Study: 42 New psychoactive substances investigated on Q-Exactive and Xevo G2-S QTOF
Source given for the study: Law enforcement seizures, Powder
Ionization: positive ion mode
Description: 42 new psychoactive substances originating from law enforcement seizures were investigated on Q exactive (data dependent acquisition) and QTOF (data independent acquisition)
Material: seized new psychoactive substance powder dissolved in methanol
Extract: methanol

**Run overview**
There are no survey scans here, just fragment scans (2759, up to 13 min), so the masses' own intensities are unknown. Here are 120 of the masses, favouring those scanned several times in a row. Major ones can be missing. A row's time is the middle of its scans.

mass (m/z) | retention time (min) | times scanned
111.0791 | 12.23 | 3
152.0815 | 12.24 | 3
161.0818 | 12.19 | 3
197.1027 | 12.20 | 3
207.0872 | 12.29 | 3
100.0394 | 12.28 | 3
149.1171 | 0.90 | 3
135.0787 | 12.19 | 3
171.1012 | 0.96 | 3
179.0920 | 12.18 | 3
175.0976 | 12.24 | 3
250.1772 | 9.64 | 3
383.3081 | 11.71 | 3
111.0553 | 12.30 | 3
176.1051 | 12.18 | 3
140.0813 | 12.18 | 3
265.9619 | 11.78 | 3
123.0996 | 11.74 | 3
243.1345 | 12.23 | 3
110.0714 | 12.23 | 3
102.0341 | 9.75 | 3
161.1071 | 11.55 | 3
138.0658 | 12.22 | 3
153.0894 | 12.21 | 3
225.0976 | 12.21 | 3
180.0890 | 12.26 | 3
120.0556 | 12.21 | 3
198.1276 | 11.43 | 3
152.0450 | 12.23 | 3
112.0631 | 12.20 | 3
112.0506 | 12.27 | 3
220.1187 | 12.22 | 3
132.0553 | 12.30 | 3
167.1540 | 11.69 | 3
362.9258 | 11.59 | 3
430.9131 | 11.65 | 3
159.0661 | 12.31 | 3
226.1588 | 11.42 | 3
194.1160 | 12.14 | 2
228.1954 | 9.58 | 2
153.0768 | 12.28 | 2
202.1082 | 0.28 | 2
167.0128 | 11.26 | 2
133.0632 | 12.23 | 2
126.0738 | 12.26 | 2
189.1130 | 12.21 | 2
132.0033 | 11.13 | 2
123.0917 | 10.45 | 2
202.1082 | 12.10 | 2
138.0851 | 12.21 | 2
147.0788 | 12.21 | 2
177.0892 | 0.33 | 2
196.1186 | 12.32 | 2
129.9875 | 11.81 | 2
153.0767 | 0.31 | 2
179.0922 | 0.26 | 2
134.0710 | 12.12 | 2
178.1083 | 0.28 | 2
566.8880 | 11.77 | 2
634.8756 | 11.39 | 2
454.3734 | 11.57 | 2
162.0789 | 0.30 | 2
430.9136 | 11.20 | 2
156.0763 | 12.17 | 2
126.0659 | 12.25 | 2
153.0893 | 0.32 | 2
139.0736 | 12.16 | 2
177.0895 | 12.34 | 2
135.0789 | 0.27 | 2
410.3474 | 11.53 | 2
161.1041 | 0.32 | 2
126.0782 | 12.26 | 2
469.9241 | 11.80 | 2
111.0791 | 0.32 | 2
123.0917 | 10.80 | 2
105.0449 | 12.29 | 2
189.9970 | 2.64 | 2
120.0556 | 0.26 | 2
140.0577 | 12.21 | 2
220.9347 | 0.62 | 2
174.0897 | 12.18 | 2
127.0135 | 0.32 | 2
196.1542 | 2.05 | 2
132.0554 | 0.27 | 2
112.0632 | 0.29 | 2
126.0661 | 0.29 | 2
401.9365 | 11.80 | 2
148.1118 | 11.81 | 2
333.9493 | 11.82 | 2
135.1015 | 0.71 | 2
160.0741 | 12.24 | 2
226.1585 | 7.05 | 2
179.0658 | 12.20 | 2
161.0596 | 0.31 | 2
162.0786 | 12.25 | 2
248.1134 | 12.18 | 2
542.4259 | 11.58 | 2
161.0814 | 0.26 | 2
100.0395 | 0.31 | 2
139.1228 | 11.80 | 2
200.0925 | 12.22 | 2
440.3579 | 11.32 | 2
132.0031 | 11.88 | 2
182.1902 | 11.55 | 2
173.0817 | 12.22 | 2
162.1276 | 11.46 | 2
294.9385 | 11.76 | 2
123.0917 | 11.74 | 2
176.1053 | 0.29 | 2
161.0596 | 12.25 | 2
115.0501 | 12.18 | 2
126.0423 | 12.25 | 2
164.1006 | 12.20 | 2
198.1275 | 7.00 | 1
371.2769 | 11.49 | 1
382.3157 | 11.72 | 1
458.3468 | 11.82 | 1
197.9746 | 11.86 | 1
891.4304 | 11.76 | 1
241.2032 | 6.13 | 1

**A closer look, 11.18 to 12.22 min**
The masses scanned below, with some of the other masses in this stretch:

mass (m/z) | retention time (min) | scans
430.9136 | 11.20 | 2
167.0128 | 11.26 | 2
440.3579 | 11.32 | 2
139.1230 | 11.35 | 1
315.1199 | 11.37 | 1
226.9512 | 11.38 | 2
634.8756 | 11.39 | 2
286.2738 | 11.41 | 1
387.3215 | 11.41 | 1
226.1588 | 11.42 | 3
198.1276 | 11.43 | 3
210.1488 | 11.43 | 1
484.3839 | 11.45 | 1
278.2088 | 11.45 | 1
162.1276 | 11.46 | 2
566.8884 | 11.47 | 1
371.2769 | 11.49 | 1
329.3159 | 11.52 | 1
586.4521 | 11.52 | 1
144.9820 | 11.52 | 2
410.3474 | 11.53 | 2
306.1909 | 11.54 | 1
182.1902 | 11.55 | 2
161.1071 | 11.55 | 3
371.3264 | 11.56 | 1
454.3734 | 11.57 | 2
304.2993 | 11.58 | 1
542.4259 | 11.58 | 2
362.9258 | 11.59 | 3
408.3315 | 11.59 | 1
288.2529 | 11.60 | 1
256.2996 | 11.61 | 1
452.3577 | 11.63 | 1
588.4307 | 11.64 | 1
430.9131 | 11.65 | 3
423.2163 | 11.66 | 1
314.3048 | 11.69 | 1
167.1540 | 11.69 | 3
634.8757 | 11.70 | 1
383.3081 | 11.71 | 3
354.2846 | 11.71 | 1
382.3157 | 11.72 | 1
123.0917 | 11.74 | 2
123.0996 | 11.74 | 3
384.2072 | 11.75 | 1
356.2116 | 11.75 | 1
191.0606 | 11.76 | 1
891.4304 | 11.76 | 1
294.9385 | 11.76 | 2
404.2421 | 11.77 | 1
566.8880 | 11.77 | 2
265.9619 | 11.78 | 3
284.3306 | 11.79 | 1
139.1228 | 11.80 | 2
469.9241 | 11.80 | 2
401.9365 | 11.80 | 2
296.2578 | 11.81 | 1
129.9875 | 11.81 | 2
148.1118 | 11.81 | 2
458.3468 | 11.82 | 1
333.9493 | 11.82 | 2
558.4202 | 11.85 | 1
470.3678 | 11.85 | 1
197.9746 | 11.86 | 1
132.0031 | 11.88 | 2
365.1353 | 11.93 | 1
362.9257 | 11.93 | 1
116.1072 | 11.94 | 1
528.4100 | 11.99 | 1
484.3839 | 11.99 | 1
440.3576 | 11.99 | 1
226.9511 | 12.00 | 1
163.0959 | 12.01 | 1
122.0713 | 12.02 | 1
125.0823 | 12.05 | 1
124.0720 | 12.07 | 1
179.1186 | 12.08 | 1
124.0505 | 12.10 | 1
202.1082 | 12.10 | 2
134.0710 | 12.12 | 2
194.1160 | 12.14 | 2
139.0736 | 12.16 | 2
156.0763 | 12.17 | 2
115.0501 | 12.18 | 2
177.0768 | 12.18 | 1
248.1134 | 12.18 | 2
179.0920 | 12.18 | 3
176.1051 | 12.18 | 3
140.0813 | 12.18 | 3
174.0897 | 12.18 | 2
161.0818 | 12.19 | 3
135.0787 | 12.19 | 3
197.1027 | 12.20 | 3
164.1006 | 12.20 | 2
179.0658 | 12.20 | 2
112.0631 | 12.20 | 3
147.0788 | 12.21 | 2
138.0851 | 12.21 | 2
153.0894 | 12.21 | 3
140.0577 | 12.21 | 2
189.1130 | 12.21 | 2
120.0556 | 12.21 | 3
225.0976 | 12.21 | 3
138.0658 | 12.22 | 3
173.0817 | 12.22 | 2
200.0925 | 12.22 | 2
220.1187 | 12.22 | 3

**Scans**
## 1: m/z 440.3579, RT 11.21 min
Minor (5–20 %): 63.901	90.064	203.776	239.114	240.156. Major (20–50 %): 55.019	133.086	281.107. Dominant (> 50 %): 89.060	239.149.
Tentative composition C22H50NO7+. This spectrum alone may not be enough to confirm it. Estimated probability 0.69.
Ranked candidates for C22H46O7 [M+NH4]+:
- CCCCCCCCCCOCCOCCOCCOCCOCCOCCO 30%
- CC(C)CCCCCCCOCCOCCOCCOCCOCCOCCO 3%
- something else 67%
Fragment ions:
- 239.149: C10H23O6+
- 239.114: C9H19O7+
- 133.086: C6H13O3+
- 89.060: C4H9O2+
- 55.019: C3H3O+

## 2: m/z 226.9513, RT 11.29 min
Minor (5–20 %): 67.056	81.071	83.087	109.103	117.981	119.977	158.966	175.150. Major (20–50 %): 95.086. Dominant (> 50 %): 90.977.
Reads as salt cluster ion. Estimated probability 0.95.

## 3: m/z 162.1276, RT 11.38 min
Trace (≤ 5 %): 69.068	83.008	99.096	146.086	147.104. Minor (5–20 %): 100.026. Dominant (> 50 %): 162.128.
Tentative composition C11H16N+. A better scan would help confirm this.

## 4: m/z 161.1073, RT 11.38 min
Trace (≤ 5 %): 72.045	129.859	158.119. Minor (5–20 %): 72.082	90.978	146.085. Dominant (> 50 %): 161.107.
Composition C10H13N2+; not identified further. A better scan would help confirm this.

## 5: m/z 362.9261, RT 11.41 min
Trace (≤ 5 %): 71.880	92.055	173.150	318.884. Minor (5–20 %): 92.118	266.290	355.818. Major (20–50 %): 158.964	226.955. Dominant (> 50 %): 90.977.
Reads as salt cluster ion. Estimated probability 0.80.

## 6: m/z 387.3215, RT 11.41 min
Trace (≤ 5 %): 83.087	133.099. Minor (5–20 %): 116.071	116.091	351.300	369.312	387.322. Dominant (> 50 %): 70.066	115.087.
Tentative: 3-hydroxyhexadecanoyl ornithine (C21H42N2O4, [M+H]+), CCCCCCCCCCCCCC(O)CC(=O)NC(CCCN)C(=O)O, or a close isomer. Chain isomers are possible.
Fragment ions:
- 387.322: C21H43N2O4+ (precursor)
- 369.312: C21H41N2O3+ loss of H2O
- 351.300: C21H39N2O2+ loss of 2 H2O
- 133.099: C5H13N2O2+
- 116.071: C5H10NO2+
- 115.087: C5H11N2O+
- 83.087: C6H11+
- 70.066: C4H8N+

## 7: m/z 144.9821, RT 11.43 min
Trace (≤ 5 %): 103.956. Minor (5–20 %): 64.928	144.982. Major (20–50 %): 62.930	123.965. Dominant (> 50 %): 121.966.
Reads as inorganic or metal-containing ion. Estimated probability 0.80.

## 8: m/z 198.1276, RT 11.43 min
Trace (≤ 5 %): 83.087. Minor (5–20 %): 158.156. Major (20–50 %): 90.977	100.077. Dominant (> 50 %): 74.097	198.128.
Fragments with one fitting formula: 83.087 C6H11+, 74.097 C4H12N+.

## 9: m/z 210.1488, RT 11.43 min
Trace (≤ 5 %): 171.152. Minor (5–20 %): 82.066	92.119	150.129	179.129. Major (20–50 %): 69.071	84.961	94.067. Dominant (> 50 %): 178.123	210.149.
Ion C12H20NO2+, likely [M+H]+ of C12H19NO2; structure open. Estimated probability 0.96.
Fragment ions:
- 210.149: C12H20NO2+ (precursor)
- 178.123: C11H16NO+ loss of CH4O
- 150.129: C10H16N+ loss of C2H4O2
- 94.067: C6H8N+
- 82.066: C5H8N+
- 69.071: C5H9+

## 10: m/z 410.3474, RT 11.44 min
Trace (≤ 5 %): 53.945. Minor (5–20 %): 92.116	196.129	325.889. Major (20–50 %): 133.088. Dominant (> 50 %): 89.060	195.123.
Ion C21H48NO6+, likely [M+NH4]+ of C21H44O6; structure open. Estimated probability 0.83.
Fragment ions:
- 195.123: C8H19O5+

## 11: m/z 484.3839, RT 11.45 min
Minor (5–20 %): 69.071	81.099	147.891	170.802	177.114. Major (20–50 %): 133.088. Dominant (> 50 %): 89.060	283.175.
Ion C24H54NO8+, likely [M+NH4]+ of C24H50O8; structure open. Estimated probability 0.94.
Ranked candidates for C24H50O8 [M+NH4]+:
- OCCCCCCCCCCCCOCCOCCOCCOCCOCCOCCO 26%
- CCCCCCCCCCC(O)COCCOCCOCCOCCOCCOCCO 6%
- something else 68%
Fragment ions:
- 283.175: C12H27O7+
- 177.114: C8H17O4+
- 133.088: C6H13O3+
- 89.060: C4H9O2+
- 69.071: C5H9+

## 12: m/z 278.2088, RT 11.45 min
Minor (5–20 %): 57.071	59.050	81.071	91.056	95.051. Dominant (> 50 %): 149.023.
Fragments with one fitting formula: 81.071 C6H9+, 59.050 C3H7O+, 57.071 C4H9+.

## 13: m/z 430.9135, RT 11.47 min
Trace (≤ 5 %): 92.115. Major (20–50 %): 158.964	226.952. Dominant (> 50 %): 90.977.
Reads as salt cluster ion. Estimated probability 0.80.

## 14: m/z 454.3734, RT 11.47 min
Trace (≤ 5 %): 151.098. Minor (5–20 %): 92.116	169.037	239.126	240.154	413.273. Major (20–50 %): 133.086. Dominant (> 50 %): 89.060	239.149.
Ion C23H52NO7+, likely [M+NH4]+ of C23H48O7; structure open. Estimated probability 0.77.
Fragment ions:
- 239.149: C10H23O6+
- 169.037: C4H9O7+
- 151.098: C6H15O4+
- 133.086: C6H13O3+
- 89.060: C4H9O2+

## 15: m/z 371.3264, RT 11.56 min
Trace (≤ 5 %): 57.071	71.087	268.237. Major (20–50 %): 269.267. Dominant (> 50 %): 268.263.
Formula C21H43N2O3, ion [M]+. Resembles Myristamidopropyl betaine (CCCCCCCCCCCCCC(=O)NCCC[N+](C)(C)CC(=O)O) but not peak for peak; possibly an isomer. The spectrum does not place double bonds or branches.
Fragment ions:
- 268.263: C17H34NO+
- 71.087: C5H11+
- 57.071: C4H9+

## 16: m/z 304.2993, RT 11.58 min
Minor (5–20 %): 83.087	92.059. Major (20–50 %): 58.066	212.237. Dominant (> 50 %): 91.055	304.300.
[M]+ of C21H38N: Benzododecinium, CCCCCCCCCCCC[N+](C)(C)Cc1ccccc1, or an isomer much like it. Estimated probability 0.96. Likely class: Benzene and substituted derivatives.
Fragment ions:
- 304.300: C21H38N+ (precursor)
- 212.237: C14H30N+ loss of C7H8
- 91.055: C7H7+
- 83.087: C6H11+
- 58.066: C3H8N+

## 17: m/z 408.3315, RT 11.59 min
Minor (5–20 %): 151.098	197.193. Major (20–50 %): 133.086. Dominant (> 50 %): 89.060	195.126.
Composition C21H46NO6+; not identified further. Estimated probability 0.98.
Fragment ions:
- 197.193: C13H25O+
- 151.098: C6H15O4+

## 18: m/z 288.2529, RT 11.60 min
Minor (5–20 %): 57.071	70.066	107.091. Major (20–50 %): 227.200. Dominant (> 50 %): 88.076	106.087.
Lauryl diethanolamide, C16H33NO3, [M+H]+, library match (level 2). SMILES CCCCCCCCCCCC(=O)N(CCO)CCO Chain, branch and double-bond positions are not determined. (Fatty Acyls).
Fragment ions:
- 227.200: C14H27O2+ loss of C2H7NO
- 106.087: C4H12NO2+
- 88.076: C4H10NO+
- 70.066: C4H8N+
- 57.071: C4H9+

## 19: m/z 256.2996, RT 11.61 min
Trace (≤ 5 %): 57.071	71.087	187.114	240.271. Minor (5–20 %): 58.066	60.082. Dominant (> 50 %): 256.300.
[M]+ of C17H38N: Trimethyltetradecylammonium, CCCCCCCCCCCCCC[N+](C)(C)C, or an isomer much like it. Estimated probability 0.92. Likely class: Organonitrogen compounds.
Fragment ions:
- 256.300: C17H38N+ (precursor)
- 240.271: C16H34N+ loss of CH4
- 71.087: C5H11+
- 60.082: C3H10N+
- 58.066: C3H8N+
- 57.071: C4H9+

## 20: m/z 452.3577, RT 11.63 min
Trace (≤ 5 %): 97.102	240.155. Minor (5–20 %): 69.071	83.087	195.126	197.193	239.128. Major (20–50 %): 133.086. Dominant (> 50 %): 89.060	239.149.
Ion C23H50NO7+, likely [M+NH4]+ of C23H46O7; structure open. Estimated probability 0.96.
Fragment ions:
- 239.149: C10H23O6+
- 239.128: C13H19O4+
- 133.086: C6H13O3+
- 97.102: C7H13+
- 89.060: C4H9O2+
- 83.087: C6H11+
- 69.071: C5H9+

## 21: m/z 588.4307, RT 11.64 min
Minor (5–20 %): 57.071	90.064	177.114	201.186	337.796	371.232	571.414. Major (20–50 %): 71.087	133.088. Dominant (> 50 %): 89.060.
Ion C28H62NO11+, likely [M+NH4]+ of C28H58O11; structure open. Estimated probability 0.96. Likely class: Organooxygen compounds.
Ranked candidates for C28H58O11 [M+NH4]+:
- CCCCCCCCOCCOCCOCCOCCOCCOCCOCCOCCOCCOCCO 50%
- CCCCC(CC)COCCOCCOCCOCCOCCOCCOCCOCCOCCOCCO 6%
- something else 44%
Fragment ions:
- 371.232: C16H35O9+
- 201.186: C12H25O2+
- 177.114: C8H17O4+
- 133.088: C6H13O3+
- 89.060: C4H9O2+
- 71.087: C5H11+
- 57.071: C4H9+

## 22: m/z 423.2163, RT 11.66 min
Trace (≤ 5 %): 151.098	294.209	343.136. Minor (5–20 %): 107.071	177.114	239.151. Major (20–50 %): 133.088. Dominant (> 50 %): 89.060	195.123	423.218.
Fragments with one fitting formula: 89.060 C4H9O2+. Commonly read as 89.060 (polyethylene glycol unit), though other structures fit. Formula candidates: C18H35N2O7S+, score 0.16.

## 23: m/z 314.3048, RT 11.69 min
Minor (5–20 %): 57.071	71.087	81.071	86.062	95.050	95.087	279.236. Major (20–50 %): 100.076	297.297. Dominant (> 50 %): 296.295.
Ion C19H40NO2+, likely [M+H]+ of C19H39NO2; structure open. Estimated probability 0.96.
Fragment ions:
- 296.295: C19H38NO+ loss of H2O
- 100.076: C5H10NO+
- 95.087: C7H11+
- 95.050: C6H7O+
- 86.062: C4H8NO+
- 81.071: C6H9+
- 71.087: C5H11+
- 57.071: C4H9+

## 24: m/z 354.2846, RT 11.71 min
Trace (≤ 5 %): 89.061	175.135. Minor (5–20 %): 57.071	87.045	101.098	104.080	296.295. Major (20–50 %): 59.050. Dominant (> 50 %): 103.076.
Ion C17H40NO6+, likely [M+NH4]+ of C17H36O6; structure open. Estimated probability 0.93. Likely class: Organooxygen compounds.
Ranked candidates for C17H36O6 [M+NH4]+:
- CCCCOCCOCCOCOCCOCCOCCCC 42%
- something else 58%
Fragment ions:
- 175.135: C9H19O3+
- 103.076: C5H11O2+
- 101.098: C6H13O+
- 89.061: C4H9O2+
- 87.045: C4H7O2+
- 59.050: C3H7O+
- 57.071: C4H9+

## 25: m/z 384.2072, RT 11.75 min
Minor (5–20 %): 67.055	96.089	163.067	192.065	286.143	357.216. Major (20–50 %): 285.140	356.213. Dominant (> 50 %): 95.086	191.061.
Mass differences fit CO to 356.213. Fragments with one fitting formula: 95.086 C7H11+, 67.055 C5H7+.

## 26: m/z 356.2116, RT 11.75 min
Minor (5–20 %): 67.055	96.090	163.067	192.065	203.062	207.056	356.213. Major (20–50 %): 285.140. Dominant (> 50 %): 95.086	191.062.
Fragments with one fitting formula: 95.086 C7H11+, 67.055 C5H7+.

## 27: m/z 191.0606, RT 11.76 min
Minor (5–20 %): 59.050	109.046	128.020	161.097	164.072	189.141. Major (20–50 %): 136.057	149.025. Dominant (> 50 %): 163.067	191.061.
Mass differences fit CO to 163.067. Fragments with one fitting formula: 59.050 C3H7O+.

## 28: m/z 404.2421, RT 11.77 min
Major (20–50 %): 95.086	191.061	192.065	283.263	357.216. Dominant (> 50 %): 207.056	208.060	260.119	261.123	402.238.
Fragments with one fitting formula: 95.086 C7H11+.

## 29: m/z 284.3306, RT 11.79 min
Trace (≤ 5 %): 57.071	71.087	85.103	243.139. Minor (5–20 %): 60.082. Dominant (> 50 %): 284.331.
Ion C19H42N+, likely [M]+ of C19H42N; structure open. Estimated probability 1.00. Likely class: Organonitrogen compounds.
Ranked candidates for C19H42N [M]+:
- cetrimonium, CCCCCCCCCCCCCCCC[N+](C)(C)C 18%
- something else 82%
Fragment ions:
- 284.331: C19H42N+ (precursor)
- 85.103: C6H13+
- 71.087: C5H11+
- 60.082: C3H10N+
- 57.071: C4H9+

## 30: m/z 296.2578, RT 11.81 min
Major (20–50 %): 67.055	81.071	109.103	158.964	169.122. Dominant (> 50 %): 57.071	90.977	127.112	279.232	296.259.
Composition C18H34NO2+; not identified further. Estimated probability 0.99.
Fragment ions:
- 296.259: C18H34NO2+ (precursor)
- 279.232: C18H31O2+ loss of NH3
- 169.122: C10H17O2+
- 127.112: C8H15O+
- 109.103: C8H13+
- 81.071: C6H9+
- 67.055: C5H7+
- 57.071: C4H9+

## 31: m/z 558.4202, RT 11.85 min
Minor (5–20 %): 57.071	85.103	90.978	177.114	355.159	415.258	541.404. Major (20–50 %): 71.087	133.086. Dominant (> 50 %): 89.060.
Ion C27H60NO10+, likely [M+NH4]+ of C27H56O10; structure open. Estimated probability 0.98. Likely class: Organooxygen compounds.
Ranked candidates for C27H56O10 [M+NH4]+:
- CCCCCCCCCOCCOCCOCCOCCOCCOCCOCCOCCOCCO 46%
- something else 54%
Fragment ions:
- 415.258: C18H39O10+
- 177.114: C8H17O4+
- 133.086: C6H13O3+
- 89.060: C4H9O2+
- 85.103: C6H13+
- 71.087: C5H11+
- 57.071: C4H9+

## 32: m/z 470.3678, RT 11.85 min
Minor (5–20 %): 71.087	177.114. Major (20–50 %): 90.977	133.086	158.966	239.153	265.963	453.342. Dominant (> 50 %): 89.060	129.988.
Composition C23H52NO8+; not identified further. Estimated probability 0.99. Likely class: Organooxygen compounds.
Fragment ions:
- 453.342: C23H49O8+ loss of NH3
- 177.114: C8H17O4+
- 133.086: C6H13O3+
- 89.060: C4H9O2+
- 71.087: C5H11+

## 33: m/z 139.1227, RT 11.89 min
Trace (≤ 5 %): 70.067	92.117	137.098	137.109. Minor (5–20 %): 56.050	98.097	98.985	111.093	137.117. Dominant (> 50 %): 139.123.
Composition C8H15N2+; not identified further. Estimated probability 0.97.
Fragment ions:
- 139.123: C8H15N2+ (precursor)
- 111.093: C6H11N2+ loss of C2H4
- 98.097: C6H12N+ loss of C2H3N
- 70.067: C4H8N+ loss of C4H7N
- 56.050: C3H6N+ loss of C5H9N

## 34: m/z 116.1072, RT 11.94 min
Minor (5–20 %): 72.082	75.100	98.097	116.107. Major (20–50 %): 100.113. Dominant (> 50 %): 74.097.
Composition C6H14NO+; not identified further. Estimated probability 1.00.
Fragment ions:
- 116.107: C6H14NO+ (precursor)
- 98.097: C6H12N+ loss of H2O
- 74.097: C4H12N+ loss of C2H2O
- 72.082: C4H10N+ loss of C2H4O

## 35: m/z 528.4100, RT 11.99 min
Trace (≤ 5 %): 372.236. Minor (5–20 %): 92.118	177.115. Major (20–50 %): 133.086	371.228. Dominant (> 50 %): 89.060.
Ion C26H58NO9+, likely [M+NH4]+ of C26H54O9; structure open. Estimated probability 0.98. Likely class: Organooxygen compounds.
Ranked candidates for C26H54O9 [M+NH4]+:
- CCCCCCCCCCOCCOCCOCCOCCOCCOCCOCCOCCO 12%
- CCCCCCC(CCC)OCCOCCOCCOCCOCCOCCOCCOCCO 7%
- CCCCCCCCC(C)OCCOCCOCCOCCOCCOCCOCCOCCO (in silico) 4%
- something else 77%
Fragment ions:
- 371.228: C16H35O9+
- 177.115: C8H17O4+
- 133.086: C6H13O3+
- 89.060: C4H9O2+

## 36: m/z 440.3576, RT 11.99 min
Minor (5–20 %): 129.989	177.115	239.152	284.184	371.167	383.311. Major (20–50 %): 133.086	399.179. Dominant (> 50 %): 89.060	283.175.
Ion C22H50NO7+, likely [M+NH4]+ of C22H46O7; structure open. Estimated probability 0.96. Likely class: Organooxygen compounds.
Ranked candidates for C22H46O7 [M+NH4]+:
- CCCCCCCCC(C)OCCOCCOCCOCCOCCOCCO (in silico) 10%
- CCCCCC(CCCC)OCCOCCOCCOCCOCCOCCO 8%
- CCCCCCC(CCC)OCCOCCOCCOCCOCCOCCO 6%
- CCCCCCCCCCOCCOCCOCCOCCOCCOCCO 4%
- CCCCCCCC(CC)OCCOCCOCCOCCOCCOCCO (in silico) 4%
- something else 68%
Fragment ions:
- 283.175: C12H27O7+
- 133.086: C6H13O3+
- 89.060: C4H9O2+

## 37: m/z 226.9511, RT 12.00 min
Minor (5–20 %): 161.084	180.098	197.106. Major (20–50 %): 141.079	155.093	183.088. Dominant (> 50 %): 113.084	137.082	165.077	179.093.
Reads as salt cluster ion. A better scan would help confirm this. Estimated probability 0.95.

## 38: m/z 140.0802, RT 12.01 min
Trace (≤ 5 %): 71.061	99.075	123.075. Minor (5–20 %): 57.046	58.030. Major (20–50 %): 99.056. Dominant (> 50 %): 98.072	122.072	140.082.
Ion C6H10N3O+, likely [M+H]+ of C6H9N3O; structure open. Estimated probability 0.99. Likely class: Organonitrogen compounds.
Ranked candidates for C6H9N3O [M+H]+:
- N-(1-methylpyrazol-4-yl)acetamide, CC(=O)Nc1cnn(C)c1 7%
- N-(2-methyl-1H-imidazol-5-yl)acetamide, CC(=O)Nc1cnc(C)[nH]1 6%
- something else 87%
Fragment ions:
- 140.082: C6H10N3O+ (precursor)
- 122.072: C6H8N3+ loss of H2O
- 99.056: C4H7N2O+ loss of C2H3N
- 98.072: C4H8N3+ loss of C2H2O
- 71.061: C3H7N2+ loss of C3H3NO
- 58.030: C2H4NO+ loss of C4H6N2
- 57.046: C2H5N2+ loss of C4H5NO

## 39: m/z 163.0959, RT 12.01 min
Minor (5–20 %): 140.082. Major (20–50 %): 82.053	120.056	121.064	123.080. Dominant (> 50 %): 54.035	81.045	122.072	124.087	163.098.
Composition C8H11N4+; not identified further. Estimated probability 1.00.
Fragment ions:
- 163.098: C8H11N4+ (precursor)
- 124.087: C6H10N3+ loss of C2HN
- 122.072: C6H8N3+ loss of C2H3N
- 120.056: C6H6N3+ loss of C2H5N
- 81.045: C4H5N2+ loss of C4H6N2
- 54.035: C3H4N+

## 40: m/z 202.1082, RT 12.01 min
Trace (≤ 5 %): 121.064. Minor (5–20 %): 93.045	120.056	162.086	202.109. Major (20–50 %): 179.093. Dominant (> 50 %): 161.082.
Composition C10H12N5+; not identified further. Estimated probability 1.00.
Fragment ions:
- 202.109: C10H12N5+ (precursor)
- 161.082: C8H9N4+ loss of C2H3N
- 120.056: C6H6N3+ loss of C4H6N2
- 93.045: C5H5N2+

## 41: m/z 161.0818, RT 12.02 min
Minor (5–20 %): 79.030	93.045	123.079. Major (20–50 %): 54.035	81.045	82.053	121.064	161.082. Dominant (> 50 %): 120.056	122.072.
Composition C8H9N4+; not identified further. Estimated probability 0.99.
Fragment ions:
- 161.082: C8H9N4+ (precursor)
- 122.072: C6H8N3+ loss of C2HN
- 120.056: C6H6N3+ loss of C2H3N
- 93.045: C5H5N2+ loss of C3H4N2
- 81.045: C4H5N2+ loss of C4H4N2
- 79.030: C4H3N2+ loss of C4H6N2
- 54.035: C3H4N+

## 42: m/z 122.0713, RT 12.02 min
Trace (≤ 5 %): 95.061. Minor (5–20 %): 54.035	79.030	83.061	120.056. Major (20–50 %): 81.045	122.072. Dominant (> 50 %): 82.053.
Composition C6H8N3+; not identified further. Estimated probability 1.00.
Fragment ions:
- 122.072: C6H8N3+ (precursor)
- 95.061: C5H7N2+ loss of HCN
- 83.061: C4H7N2+ loss of C2HN
- 81.045: C4H5N2+ loss of C2H3N
- 79.030: C4H3N2+ loss of C2H5N
- 54.035: C3H4N+ loss of C3H4N2

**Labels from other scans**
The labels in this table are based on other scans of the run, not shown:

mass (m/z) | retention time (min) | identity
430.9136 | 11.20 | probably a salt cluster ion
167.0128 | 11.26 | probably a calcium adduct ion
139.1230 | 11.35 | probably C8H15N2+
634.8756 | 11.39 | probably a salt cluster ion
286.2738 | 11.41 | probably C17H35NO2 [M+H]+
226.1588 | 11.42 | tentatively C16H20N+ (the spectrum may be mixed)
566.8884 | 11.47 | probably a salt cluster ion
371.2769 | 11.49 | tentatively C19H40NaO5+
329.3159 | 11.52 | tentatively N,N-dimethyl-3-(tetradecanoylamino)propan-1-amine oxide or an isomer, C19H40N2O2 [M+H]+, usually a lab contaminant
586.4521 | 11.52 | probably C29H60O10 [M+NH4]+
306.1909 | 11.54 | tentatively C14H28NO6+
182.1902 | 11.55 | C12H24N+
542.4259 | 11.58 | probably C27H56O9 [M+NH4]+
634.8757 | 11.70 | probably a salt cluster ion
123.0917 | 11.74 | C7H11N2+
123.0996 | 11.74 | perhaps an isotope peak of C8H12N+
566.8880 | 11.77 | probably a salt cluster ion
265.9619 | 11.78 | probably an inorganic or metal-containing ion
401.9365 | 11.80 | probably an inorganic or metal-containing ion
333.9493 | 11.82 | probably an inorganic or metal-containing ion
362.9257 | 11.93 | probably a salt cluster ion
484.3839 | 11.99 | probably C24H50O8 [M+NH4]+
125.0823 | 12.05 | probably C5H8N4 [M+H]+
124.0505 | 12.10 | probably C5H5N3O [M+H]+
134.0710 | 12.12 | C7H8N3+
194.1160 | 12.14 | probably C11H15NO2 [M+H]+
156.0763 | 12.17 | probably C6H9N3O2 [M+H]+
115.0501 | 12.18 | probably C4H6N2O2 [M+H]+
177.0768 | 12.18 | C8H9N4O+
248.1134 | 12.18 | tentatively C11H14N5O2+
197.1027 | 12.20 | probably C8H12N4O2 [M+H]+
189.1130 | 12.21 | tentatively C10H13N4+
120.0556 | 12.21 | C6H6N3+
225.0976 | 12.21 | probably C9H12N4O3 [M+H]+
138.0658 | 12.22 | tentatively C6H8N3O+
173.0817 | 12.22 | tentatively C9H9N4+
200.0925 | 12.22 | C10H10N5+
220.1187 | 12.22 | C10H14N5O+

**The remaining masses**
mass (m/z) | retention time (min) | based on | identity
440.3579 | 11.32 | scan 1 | tentatively C22H50NO7+
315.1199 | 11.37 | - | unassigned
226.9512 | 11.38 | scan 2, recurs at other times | probably a salt cluster ion (perhaps background, or a peak's tail)
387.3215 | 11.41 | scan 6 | tentatively 3-hydroxyhexadecanoyl ornithine or an isomer, C21H42N2O4 [M+H]+
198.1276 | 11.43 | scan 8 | unassigned
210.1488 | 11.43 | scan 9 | probably C12H19NO2 [M+H]+
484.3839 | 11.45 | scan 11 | probably C24H50O8 [M+NH4]+
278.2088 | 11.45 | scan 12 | unassigned
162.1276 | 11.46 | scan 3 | tentatively C11H16N+
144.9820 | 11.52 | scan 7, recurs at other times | probably an inorganic or metal-containing ion (perhaps background, or a peak's tail)
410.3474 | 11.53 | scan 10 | probably C21H44O6 [M+NH4]+
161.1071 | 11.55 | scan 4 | probably C10H13N2+
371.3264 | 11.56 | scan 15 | tentatively Myristamidopropyl betaine or an isomer, C21H43N2O3 [M]+, usually a lab contaminant
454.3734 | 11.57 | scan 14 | probably C23H48O7 [M+NH4]+
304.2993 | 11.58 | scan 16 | Benzododecinium or an isomer, C21H38N [M]+, usually a lab contaminant
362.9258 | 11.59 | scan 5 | probably a salt cluster ion
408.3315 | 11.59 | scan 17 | C21H46NO6+
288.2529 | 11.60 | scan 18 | putatively Lauryl diethanolamide or an isomer, C16H33NO3 [M+H]+, usually a lab contaminant
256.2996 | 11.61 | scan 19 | Trimethyltetradecylammonium or an isomer, C17H38N [M]+, usually a lab contaminant
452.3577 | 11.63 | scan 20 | probably C23H46O7 [M+NH4]+
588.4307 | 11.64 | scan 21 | probably C28H58O11 [M+NH4]+
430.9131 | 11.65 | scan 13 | probably a salt cluster ion
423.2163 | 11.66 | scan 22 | unassigned
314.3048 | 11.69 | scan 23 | probably C19H39NO2 [M+H]+
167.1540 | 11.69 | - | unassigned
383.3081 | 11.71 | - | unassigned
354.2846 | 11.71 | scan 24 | probably C17H36O6 [M+NH4]+
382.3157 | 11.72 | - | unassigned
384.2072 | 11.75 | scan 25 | unassigned
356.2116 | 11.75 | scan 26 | unassigned
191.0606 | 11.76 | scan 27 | unassigned
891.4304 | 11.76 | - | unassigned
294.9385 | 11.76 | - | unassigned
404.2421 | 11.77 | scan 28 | unassigned
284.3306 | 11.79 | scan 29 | probably C19H42N [M]+
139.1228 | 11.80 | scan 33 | C8H15N2+
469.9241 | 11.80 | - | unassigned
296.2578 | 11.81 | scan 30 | C18H34NO2+
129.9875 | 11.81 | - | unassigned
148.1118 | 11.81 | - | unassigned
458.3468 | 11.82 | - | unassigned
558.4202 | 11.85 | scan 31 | probably C27H56O10 [M+NH4]+
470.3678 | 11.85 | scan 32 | C23H52NO8+
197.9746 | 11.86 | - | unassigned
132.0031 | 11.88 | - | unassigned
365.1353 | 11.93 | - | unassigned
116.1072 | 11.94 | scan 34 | C6H14NO+
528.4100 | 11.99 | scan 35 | probably C26H54O9 [M+NH4]+
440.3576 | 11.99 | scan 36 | probably C22H46O7 [M+NH4]+
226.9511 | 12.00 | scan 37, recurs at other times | probably a salt cluster ion (perhaps background, or a peak's tail)
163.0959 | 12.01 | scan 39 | C8H11N4+
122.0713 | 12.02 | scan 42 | C6H8N3+
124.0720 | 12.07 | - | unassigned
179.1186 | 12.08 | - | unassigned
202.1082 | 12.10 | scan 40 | C10H12N5+
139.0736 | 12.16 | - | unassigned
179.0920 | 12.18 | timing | probably [M+H-H2O]+ of the molecule that gives 197.1027 (C8H12N4O2)
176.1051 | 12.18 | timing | probably [M+H-H2O]+ of the molecule that gives 194.1160 (C11H15NO2)
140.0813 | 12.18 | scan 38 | probably C6H9N3O [M+H]+
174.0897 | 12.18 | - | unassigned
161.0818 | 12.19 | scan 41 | C8H9N4+
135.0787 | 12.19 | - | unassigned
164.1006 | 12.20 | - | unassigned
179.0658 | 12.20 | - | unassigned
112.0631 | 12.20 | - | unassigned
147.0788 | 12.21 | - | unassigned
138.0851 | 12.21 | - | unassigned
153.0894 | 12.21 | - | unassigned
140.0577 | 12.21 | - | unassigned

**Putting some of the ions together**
- At 12.14 min, 2 masses probably come from one molecule, C11H15NO2: 194.1160 [M+H]+ and 176.1051 [M+H-H2O]+.
- At 12.20 min, 2 masses probably come from one molecule, C8H12N4O2: 197.1027 [M+H]+ and 179.0920 [M+H-H2O]+.